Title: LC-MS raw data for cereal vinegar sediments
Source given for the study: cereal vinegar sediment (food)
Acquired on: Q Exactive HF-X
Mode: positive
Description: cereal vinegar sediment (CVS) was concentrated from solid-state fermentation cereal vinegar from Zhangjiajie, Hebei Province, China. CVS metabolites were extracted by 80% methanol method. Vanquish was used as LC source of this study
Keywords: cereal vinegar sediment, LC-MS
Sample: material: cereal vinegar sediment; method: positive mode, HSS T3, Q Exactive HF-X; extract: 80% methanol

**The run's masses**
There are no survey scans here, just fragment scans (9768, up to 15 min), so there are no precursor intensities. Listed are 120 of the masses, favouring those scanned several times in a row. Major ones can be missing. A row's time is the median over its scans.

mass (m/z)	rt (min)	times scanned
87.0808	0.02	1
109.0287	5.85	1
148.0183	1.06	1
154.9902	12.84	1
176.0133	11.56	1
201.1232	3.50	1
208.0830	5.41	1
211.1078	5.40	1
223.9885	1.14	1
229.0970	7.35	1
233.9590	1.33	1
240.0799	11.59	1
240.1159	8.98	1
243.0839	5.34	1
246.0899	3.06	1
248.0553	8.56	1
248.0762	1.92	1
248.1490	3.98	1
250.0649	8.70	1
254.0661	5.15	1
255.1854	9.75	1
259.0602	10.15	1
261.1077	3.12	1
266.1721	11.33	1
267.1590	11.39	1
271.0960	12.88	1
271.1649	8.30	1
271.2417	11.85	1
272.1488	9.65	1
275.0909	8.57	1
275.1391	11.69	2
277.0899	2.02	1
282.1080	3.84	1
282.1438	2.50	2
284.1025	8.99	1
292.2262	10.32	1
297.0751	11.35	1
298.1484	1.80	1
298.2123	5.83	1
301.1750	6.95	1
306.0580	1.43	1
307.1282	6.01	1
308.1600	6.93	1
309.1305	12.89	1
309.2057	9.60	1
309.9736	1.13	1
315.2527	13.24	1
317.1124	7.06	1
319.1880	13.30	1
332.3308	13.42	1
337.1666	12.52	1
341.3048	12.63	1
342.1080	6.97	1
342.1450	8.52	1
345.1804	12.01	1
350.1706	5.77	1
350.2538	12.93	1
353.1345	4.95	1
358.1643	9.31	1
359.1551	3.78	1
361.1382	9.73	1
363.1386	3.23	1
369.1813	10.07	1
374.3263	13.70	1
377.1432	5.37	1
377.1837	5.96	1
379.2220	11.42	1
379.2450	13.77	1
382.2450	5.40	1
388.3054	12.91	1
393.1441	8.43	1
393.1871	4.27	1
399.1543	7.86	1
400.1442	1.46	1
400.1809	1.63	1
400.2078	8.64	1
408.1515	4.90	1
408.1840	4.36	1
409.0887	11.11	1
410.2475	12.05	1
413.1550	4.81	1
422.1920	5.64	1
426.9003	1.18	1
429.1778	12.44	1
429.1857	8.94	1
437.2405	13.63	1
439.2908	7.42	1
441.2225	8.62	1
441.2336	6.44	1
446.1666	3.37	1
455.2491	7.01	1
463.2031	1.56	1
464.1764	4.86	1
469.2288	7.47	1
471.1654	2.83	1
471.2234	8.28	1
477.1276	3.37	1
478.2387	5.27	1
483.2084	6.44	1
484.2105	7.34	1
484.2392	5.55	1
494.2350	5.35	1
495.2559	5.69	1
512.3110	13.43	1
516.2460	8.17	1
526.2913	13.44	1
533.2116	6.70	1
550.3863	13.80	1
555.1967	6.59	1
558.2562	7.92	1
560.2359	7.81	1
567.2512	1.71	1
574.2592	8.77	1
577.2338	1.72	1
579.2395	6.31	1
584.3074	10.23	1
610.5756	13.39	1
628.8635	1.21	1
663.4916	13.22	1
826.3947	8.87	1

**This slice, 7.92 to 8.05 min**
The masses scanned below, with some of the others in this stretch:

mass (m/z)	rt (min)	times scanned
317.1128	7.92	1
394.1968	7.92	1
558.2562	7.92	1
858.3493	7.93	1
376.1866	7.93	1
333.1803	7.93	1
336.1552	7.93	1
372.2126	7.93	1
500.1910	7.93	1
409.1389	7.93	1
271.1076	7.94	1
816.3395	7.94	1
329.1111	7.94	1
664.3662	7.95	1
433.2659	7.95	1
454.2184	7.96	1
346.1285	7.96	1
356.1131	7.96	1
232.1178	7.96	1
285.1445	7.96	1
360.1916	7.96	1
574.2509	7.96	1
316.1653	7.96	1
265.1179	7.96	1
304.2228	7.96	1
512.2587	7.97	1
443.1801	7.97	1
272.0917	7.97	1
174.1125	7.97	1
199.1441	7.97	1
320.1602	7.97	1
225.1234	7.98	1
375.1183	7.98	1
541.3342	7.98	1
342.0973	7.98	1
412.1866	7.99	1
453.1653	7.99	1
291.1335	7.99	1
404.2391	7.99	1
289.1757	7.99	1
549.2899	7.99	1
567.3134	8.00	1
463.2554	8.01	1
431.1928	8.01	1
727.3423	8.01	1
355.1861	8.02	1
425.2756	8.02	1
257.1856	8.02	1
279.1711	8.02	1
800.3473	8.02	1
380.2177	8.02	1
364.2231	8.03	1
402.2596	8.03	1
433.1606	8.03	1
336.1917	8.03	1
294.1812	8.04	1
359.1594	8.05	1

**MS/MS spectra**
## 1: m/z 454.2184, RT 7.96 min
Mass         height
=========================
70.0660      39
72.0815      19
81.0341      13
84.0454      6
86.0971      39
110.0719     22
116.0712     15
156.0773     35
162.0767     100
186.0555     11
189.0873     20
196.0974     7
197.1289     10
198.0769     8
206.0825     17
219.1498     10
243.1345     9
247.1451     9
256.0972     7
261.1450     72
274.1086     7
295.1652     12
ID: Best ion formula, uncertain: C21H32N3O8+. Another ion of the same compound would help confirm this.
Fragment ions: 274.1086: C15H16NO4+; 261.1450: C11H21N2O5+; 247.1451: C14H19N2O2+; 243.1345: C11H19N2O4+; 219.1498: C13H19N2O+; 206.0825: C11H12NO3+; 198.0769: C9H12NO4+; 197.1289: C10H17N2O2+; 196.0974: C10H14NO3+; 189.0873: C7H13N2O4+; 186.0555: C11H8NO2+; 162.0767: C6H12NO4+; 156.0773: C6H10N3O2+; 116.0712: C5H10NO2+; 110.0719: C5H8N3+; 86.0971: C5H12N+; 84.0454: C4H6NO+; 81.0341: C5H5O+; 72.0815: C4H10N+; 70.0660: C4H8N+

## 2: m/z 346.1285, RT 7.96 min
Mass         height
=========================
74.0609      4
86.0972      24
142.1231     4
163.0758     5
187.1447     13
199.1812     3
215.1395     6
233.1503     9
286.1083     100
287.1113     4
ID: Best ion formula, uncertain: C18H20NO6+.
Fragment ions: 286.1083: C16H16NO4+; 163.0758: C10H11O2+; 86.0972: C5H12N+

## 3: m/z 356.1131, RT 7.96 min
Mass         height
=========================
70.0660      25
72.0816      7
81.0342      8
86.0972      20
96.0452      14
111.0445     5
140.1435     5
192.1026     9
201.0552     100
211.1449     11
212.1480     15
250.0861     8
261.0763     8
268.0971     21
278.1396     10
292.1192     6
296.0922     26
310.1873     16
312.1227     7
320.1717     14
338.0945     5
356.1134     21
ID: Candidate ion formulas, none certain: C19H18NO6+ 0.50. The first would be C19H17NO6 as [M+H]+. If C19H18NO6+: fragment formulas: 296.0922 C17H14NO4+, 268.0971 C16H14NO3+, 261.0763 C14H13O5+, 201.0552 C12H9O3+, 192.1026 C11H14NO2+, 111.0445 C6H7O2+, 96.0452 C5H6NO+, 81.0342 C5H5O+, 72.0816 C4H10N+, 70.0660 C4H8N+.

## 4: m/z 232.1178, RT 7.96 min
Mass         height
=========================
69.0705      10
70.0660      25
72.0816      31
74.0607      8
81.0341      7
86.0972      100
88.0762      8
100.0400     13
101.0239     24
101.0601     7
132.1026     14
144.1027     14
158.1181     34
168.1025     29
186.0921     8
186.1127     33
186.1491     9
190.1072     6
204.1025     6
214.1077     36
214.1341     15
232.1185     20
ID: Composition C10H18NO5+; not identified further. Likely class: Carboxylic acids and derivatives.
Fragment ions: 232.1185: C10H18NO5+ precursor; 214.1077: C10H16NO4+; 190.1072: C8H16NO4+; 186.1127: C9H16NO3+; 168.1025: C9H14NO2+; 158.1181: C8H16NO2+; 144.1027: C7H14NO2+; 132.1026: C6H14NO2+; 101.0601: C5H9O2+; 101.0239: C4H5O3+; 100.0400: C4H6NO2+; 88.0762: C4H10NO+; 86.0972: C5H12N+; 81.0341: C5H5O+; 74.0607: C3H8NO+; 72.0816: C4H10N+; 70.0660: C4H8N+; 69.0705: C5H9+

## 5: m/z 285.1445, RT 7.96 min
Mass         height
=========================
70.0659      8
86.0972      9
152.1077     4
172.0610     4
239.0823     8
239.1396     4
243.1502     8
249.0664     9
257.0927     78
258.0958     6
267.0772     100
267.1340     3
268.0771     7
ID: Best ion formula, uncertain: C13H21N2O5+. Another ion of the same compound would help confirm this. Some main peaks are unassigned, so the spectrum may be mixed.

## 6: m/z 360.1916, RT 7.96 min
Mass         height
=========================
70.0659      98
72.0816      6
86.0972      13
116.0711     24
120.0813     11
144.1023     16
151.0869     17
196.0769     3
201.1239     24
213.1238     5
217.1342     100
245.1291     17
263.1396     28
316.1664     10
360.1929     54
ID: [M+H]+ of C19H25N3O4; probably Pro-Phe-Pro, O=C(NC(Cc1ccccc1)C(=O)N1CCCC1C(=O)O)C1CCCN1 or a near isomer. Likely class: Polypeptides.
Fragment ions: 360.1929: C19H26N3O4+ precursor; 316.1664: C17H22N3O3+; 263.1396: C14H19N2O3+; 245.1291: C14H17N2O2+; 217.1342: C13H17N2O+; 213.1238: C10H17N2O3+; 201.1239: C9H17N2O3+; 151.0869: C8H11N2O+; 144.1023: C7H14NO2+; 120.0813: C8H10N+; 116.0711: C5H10NO2+; 86.0972: C5H12N+; 72.0816: C4H10N+; 70.0659: C4H8N+

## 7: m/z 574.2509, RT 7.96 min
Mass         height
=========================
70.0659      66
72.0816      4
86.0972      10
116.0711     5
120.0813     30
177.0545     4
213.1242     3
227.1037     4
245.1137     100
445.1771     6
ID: Fragments with one fitting formula: 120.0813 C8H10N+, 116.0711 C5H10NO2+, 86.0972 C5H12N+, 70.0659 C4H8N+.

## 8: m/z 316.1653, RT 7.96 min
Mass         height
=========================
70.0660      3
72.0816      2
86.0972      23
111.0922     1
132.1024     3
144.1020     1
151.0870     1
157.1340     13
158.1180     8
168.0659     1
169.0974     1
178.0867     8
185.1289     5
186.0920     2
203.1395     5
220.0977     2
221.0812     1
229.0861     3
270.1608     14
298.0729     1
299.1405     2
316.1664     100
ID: C17H22N3O3+; most likely C17H21N3O3 as [M+H]+. No structure assigned. Likely class: Carboxylic acids and derivatives.
Fragment ions: 316.1664: C17H22N3O3+ precursor; 299.1405: C17H19N2O3+; 270.1608: C16H20N3O+; 229.0861: C14H13O3+; 220.0977: C12H14NO3+; 186.0920: C12H12NO+; 185.1289: C9H17N2O2+; 178.0867: C10H12NO2+; 169.0974: C8H13N2O2+; 168.0659: C8H10NO3+; 158.1180: C8H16NO2+; 157.1340: C8H17N2O+; 151.0870: C8H11N2O+; 144.1020: C7H14NO2+; 132.1024: C6H14NO2+; 111.0922: C6H11N2+; 86.0972: C5H12N+; 72.0816: C4H10N+; 70.0660: C4H8N+

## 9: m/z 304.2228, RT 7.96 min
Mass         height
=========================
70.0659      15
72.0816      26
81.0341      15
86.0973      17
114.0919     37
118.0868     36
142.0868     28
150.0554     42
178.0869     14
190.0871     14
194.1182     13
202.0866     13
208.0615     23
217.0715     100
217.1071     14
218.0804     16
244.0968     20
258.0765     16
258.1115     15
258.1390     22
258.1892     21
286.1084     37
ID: Fragments with one fitting formula: 142.0868 C7H12NO2+, 118.0868 C5H12NO2+, 114.0919 C6H12NO+, 86.0973 C5H12N+, 81.0341 C5H5O+, 72.0816 C4H10N+, 70.0659 C4H8N+.

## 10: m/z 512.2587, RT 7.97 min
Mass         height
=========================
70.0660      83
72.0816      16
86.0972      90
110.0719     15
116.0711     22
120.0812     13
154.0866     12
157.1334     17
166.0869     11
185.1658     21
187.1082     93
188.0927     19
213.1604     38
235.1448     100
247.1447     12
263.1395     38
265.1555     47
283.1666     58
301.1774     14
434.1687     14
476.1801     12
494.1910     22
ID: Fragments with one fitting formula: 154.0866 C8H12NO2+, 120.0812 C8H10N+, 116.0711 C5H10NO2+, 110.0719 C5H8N3+, 86.0972 C5H12N+, 72.0816 C4H10N+.

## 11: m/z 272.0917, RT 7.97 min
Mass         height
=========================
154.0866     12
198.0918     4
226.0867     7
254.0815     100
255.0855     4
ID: C15H14NO4+; most likely C15H13NO4 as [M+H]+. No structure assigned.
Fragment ions: 254.0815: C15H12NO3+; 226.0867: C14H12NO2+

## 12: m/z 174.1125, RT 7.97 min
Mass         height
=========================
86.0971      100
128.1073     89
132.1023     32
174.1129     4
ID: Tentatively N-acetyl-l-leucine, CC(=O)NC(CC(C)C)C(=O)O or a related isomer (C8H15NO3, [M+H]+). Likely class: Carboxylic acids and derivatives.
Fragment ions: 174.1129: C8H16NO3+ precursor; 132.1023: C6H14NO2+; 128.1073: C7H14NO+; 86.0971: C5H12N+

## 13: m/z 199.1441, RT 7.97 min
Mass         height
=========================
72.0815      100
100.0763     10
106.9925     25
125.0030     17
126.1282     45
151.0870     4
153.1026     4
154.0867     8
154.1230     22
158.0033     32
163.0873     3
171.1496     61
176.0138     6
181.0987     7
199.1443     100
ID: Composition C10H19N2O2+; not identified further. Likely class: Carboxylic acids and derivatives.
Fragment ions: 199.1443: C10H19N2O2+ precursor; 171.1496: C9H19N2O+; 154.1230: C9H16NO+; 154.0867: C8H12NO2+; 126.1282: C8H16N+; 100.0763: C5H10NO+; 72.0815: C4H10N+

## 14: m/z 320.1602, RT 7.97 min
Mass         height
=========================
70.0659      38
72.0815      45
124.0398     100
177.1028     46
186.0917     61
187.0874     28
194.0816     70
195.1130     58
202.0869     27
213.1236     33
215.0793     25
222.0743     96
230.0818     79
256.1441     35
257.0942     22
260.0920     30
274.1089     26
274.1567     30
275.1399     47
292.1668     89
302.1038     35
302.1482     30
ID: Precursor loses CO to 292.1668, CH3NO to 275.1399, CH2O2 to 274.1567. Fragments with one fitting formula: 124.0398 C6H6NO2+, 72.0815 C4H10N+, 70.0659 C4H8N+.

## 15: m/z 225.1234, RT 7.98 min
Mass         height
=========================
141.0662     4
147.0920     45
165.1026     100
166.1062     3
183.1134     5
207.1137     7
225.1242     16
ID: Composition C11H17N2O3+; not identified further.
Fragment ions: 225.1242: C11H17N2O3+ precursor; 207.1137: C11H15N2O2+; 183.1134: C9H15N2O2+; 165.1026: C9H13N2O+; 147.0920: C9H11N2+; 141.0662: C6H9N2O2+

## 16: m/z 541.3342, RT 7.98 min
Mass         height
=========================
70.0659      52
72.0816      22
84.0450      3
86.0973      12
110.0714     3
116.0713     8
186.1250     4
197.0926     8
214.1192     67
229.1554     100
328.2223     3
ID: C25H45N6O7+; most likely C25H44N6O7 as [M+H]+. No structure assigned.
Fragment ions: 229.1554: C11H21N2O3+; 214.1192: C9H16N3O3+; 197.0926: C9H13N2O3+; 116.0713: C5H10NO2+; 86.0973: C5H12N+; 72.0816: C4H10N+; 70.0659: C4H8N+

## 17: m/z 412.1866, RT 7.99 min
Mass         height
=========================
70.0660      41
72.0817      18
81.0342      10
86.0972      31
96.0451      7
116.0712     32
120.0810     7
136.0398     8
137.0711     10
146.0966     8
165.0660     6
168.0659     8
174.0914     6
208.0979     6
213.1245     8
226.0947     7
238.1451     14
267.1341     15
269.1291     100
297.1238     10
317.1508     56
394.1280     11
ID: C22H26N3O5+; most likely C22H25N3O5 as [M+H]+. No structure assigned.
Fragment ions: 317.1508: C17H21N2O4+; 297.1238: C17H17N2O3+; 269.1291: C16H17N2O2+; 267.1341: C13H19N2O4+; 238.1451: C13H20NO3+; 213.1245: C10H17N2O3+; 208.0979: C11H14NO3+; 174.0914: C11H12NO+; 168.0659: C8H10NO3+; 165.0660: C8H9N2O2+; 146.0966: C10H12N+; 137.0711: C7H9N2O+; 136.0398: C7H6NO2+; 120.0810: C8H10N+; 116.0712: C5H10NO2+; 96.0451: C5H6NO+; 86.0972: C5H12N+; 81.0342: C5H5O+; 72.0817: C4H10N+; 70.0660: C4H8N+

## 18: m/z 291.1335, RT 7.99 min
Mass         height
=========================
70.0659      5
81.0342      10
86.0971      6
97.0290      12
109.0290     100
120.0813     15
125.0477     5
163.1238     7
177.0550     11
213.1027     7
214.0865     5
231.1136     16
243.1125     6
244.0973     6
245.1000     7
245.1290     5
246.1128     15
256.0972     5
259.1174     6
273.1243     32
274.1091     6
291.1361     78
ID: Composition C15H19N2O4+; not identified further.
Fragment ions: 291.1361: C15H19N2O4+ precursor; 274.1091: C15H16NO4+; 273.1243: C15H17N2O3+; 256.0972: C15H14NO3+; 246.1128: C14H16NO3+; 245.1290: C14H17N2O2+; 244.0973: C14H14NO3+; 231.1136: C13H15N2O2+; 214.0865: C13H12NO2+; 213.1027: C13H13N2O+; 177.0550: C10H9O3+; 163.1238: C10H15N2+; 120.0813: C8H10N+; 109.0290: C6H5O2+; 97.0290: C5H5O2+; 86.0971: C5H12N+; 81.0342: C5H5O+; 70.0659: C4H8N+

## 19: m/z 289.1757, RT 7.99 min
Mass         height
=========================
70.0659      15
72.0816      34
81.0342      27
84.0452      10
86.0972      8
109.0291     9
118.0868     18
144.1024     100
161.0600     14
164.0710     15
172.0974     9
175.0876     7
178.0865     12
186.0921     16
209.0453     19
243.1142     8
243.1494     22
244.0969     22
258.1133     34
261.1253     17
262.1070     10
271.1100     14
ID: C13H25N2O5+; most likely C13H24N2O5 as [M+H]+. No structure assigned. Likely class: Carboxylic acids and derivatives.
Fragment ions: 186.0921: C12H12NO+; 178.0865: C10H12NO2+; 175.0876: C10H11N2O+; 172.0974: C8H14NO3+; 161.0600: C10H9O2+; 144.1024: C7H14NO2+; 118.0868: C5H12NO2+; 109.0291: C6H5O2+; 86.0972: C5H12N+; 84.0452: C4H6NO+; 81.0342: C5H5O+; 72.0816: C4H10N+; 70.0659: C4H8N+

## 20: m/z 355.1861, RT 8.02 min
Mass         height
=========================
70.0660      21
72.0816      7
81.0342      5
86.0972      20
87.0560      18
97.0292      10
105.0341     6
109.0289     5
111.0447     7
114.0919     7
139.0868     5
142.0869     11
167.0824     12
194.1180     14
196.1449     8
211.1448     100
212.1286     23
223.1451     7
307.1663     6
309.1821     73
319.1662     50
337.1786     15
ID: C17H27N2O6+; most likely C17H26N2O6 as [M+H]+. No structure assigned.
Fragment ions: 319.1662: C17H23N2O4+; 309.1821: C16H25N2O4+; 307.1663: C16H23N2O4+; 223.1451: C12H19N2O2+; 212.1286: C11H18NO3+; 211.1448: C11H19N2O2+; 194.1180: C11H16NO2+; 167.0824: C8H11N2O2+; 142.0869: C7H12NO2+; 139.0868: C7H11N2O+; 114.0919: C6H12NO+; 111.0447: C6H7O2+; 109.0289: C6H5O2+; 105.0341: C7H5O+; 97.0292: C5H5O2+; 87.0560: C3H7N2O+; 86.0972: C5H12N+; 81.0342: C5H5O+; 72.0816: C4H10N+; 70.0660: C4H8N+

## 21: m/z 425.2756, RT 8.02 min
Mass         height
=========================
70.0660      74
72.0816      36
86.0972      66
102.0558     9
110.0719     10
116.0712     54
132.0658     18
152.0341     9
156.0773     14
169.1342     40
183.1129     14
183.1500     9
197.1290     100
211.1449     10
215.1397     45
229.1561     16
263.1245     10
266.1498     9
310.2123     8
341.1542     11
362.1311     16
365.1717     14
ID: C21H37N4O5+; most likely C21H36N4O5 as [M+H]+. No structure assigned.
Fragment ions: 229.1561: C11H21N2O3+; 215.1397: C10H19N2O3+; 211.1449: C11H19N2O2+; 197.1290: C10H17N2O2+; 183.1500: C10H19N2O+; 183.1129: C9H15N2O2+; 169.1342: C9H17N2O+; 156.0773: C6H10N3O2+; 152.0341: C7H6NO3+; 132.0658: C5H10NO3+; 116.0712: C5H10NO2+; 110.0719: C5H8N3+; 102.0558: C4H8NO2+; 86.0972: C5H12N+; 72.0816: C4H10N+; 70.0660: C4H8N+

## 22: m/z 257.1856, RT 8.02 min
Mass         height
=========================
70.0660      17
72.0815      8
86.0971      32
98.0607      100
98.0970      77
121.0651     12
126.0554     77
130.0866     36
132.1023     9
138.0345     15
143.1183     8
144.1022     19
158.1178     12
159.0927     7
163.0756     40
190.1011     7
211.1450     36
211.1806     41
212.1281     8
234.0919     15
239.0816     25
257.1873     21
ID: C13H25N2O3+; most likely C13H24N2O3 as [M+H]+. No structure assigned. Likely class: Carboxylic acids and derivatives.
Structure candidates for C13H24N2O3 [M+H]+, most likely first: 0.05 CC(C)CC(NC(=O)CNC1CCCC1)C(=O)O (in silico); 0.05 CCC(C)C(NC(=O)CNC1CCCC1)C(=O)O (in silico); 0.90 other
Fragment ions: 257.1873: C13H25N2O3+ precursor; 212.1281: C11H18NO3+; 211.1806: C12H23N2O+; 211.1450: C11H19N2O2+; 159.0927: C10H11N2+; 158.1178: C8H16NO2+; 144.1022: C7H14NO2+; 143.1183: C7H15N2O+; 132.1023: C6H14NO2+; 130.0866: C6H12NO2+; 126.0554: C6H8NO2+; 121.0651: C8H9O+; 98.0970: C6H12N+; 98.0607: C5H8NO+; 86.0971: C5H12N+; 72.0815: C4H10N+; 70.0660: C4H8N+

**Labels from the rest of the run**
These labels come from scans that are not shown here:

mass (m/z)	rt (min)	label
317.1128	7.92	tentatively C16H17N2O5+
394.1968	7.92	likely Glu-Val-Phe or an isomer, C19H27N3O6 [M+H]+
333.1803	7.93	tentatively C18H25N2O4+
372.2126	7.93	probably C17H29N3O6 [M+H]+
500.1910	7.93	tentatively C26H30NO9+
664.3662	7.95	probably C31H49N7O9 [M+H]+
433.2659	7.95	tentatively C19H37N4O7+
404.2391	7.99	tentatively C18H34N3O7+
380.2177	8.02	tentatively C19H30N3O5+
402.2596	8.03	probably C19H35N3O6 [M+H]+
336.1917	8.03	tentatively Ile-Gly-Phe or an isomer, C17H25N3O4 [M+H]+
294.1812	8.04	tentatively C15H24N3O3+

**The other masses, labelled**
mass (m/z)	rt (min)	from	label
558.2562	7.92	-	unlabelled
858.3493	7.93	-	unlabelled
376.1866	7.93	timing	probably [M+H-H2O]+ of the molecule that gives 394.1968 (likely Glu-Val-Phe or an isomer)
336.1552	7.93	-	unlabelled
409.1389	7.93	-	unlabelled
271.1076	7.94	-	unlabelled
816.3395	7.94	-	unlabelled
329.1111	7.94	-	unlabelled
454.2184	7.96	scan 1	tentatively C21H32N3O8+
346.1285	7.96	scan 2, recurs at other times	tentatively C18H20NO6+ (perhaps background, or a peak's tail)
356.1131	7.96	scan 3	unlabelled
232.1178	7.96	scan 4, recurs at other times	C10H18NO5+ (perhaps background, or a peak's tail)
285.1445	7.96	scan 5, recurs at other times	tentatively C13H21N2O5+ (the spectrum may be mixed) (perhaps background, or a peak's tail)
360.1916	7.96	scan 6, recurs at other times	likely Pro-Phe-Pro or an isomer, C19H25N3O4 [M+H]+ (perhaps background, or a peak's tail)
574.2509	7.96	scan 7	unlabelled
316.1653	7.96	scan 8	probably C17H21N3O3 [M+H]+
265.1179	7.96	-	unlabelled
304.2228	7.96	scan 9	unlabelled
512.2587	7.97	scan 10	unlabelled
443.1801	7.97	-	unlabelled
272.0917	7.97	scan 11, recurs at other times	probably C15H13NO4 [M+H]+ (perhaps background, or a peak's tail)
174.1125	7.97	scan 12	tentatively N-acetyl-l-leucine or an isomer, C8H15NO3 [M+H]+
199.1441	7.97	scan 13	C10H19N2O2+
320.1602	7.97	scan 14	unlabelled
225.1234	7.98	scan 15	C11H17N2O3+
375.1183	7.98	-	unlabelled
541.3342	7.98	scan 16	probably C25H44N6O7 [M+H]+
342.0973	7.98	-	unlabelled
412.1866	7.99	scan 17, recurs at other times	probably C22H25N3O5 [M+H]+ (perhaps background, or a peak's tail)
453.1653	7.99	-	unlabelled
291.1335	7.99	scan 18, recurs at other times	C15H19N2O4+ (perhaps background, or a peak's tail)
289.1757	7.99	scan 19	probably C13H24N2O5 [M+H]+
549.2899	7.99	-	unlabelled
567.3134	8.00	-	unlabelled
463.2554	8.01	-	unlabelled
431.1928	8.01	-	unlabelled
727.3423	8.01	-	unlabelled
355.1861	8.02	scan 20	probably C17H26N2O6 [M+H]+
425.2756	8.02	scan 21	probably C21H36N4O5 [M+H]+
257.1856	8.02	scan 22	probably C13H24N2O3 [M+H]+
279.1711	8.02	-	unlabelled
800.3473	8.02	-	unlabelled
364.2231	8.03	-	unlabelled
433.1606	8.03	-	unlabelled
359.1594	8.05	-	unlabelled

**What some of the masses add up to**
- At 7.92 min, 2 masses probably come from one molecule, likely Glu-Val-Phe or an isomer (C19H27N3O6): 394.1968 [M+H]+ and 376.1866 [M+H-H2O]+.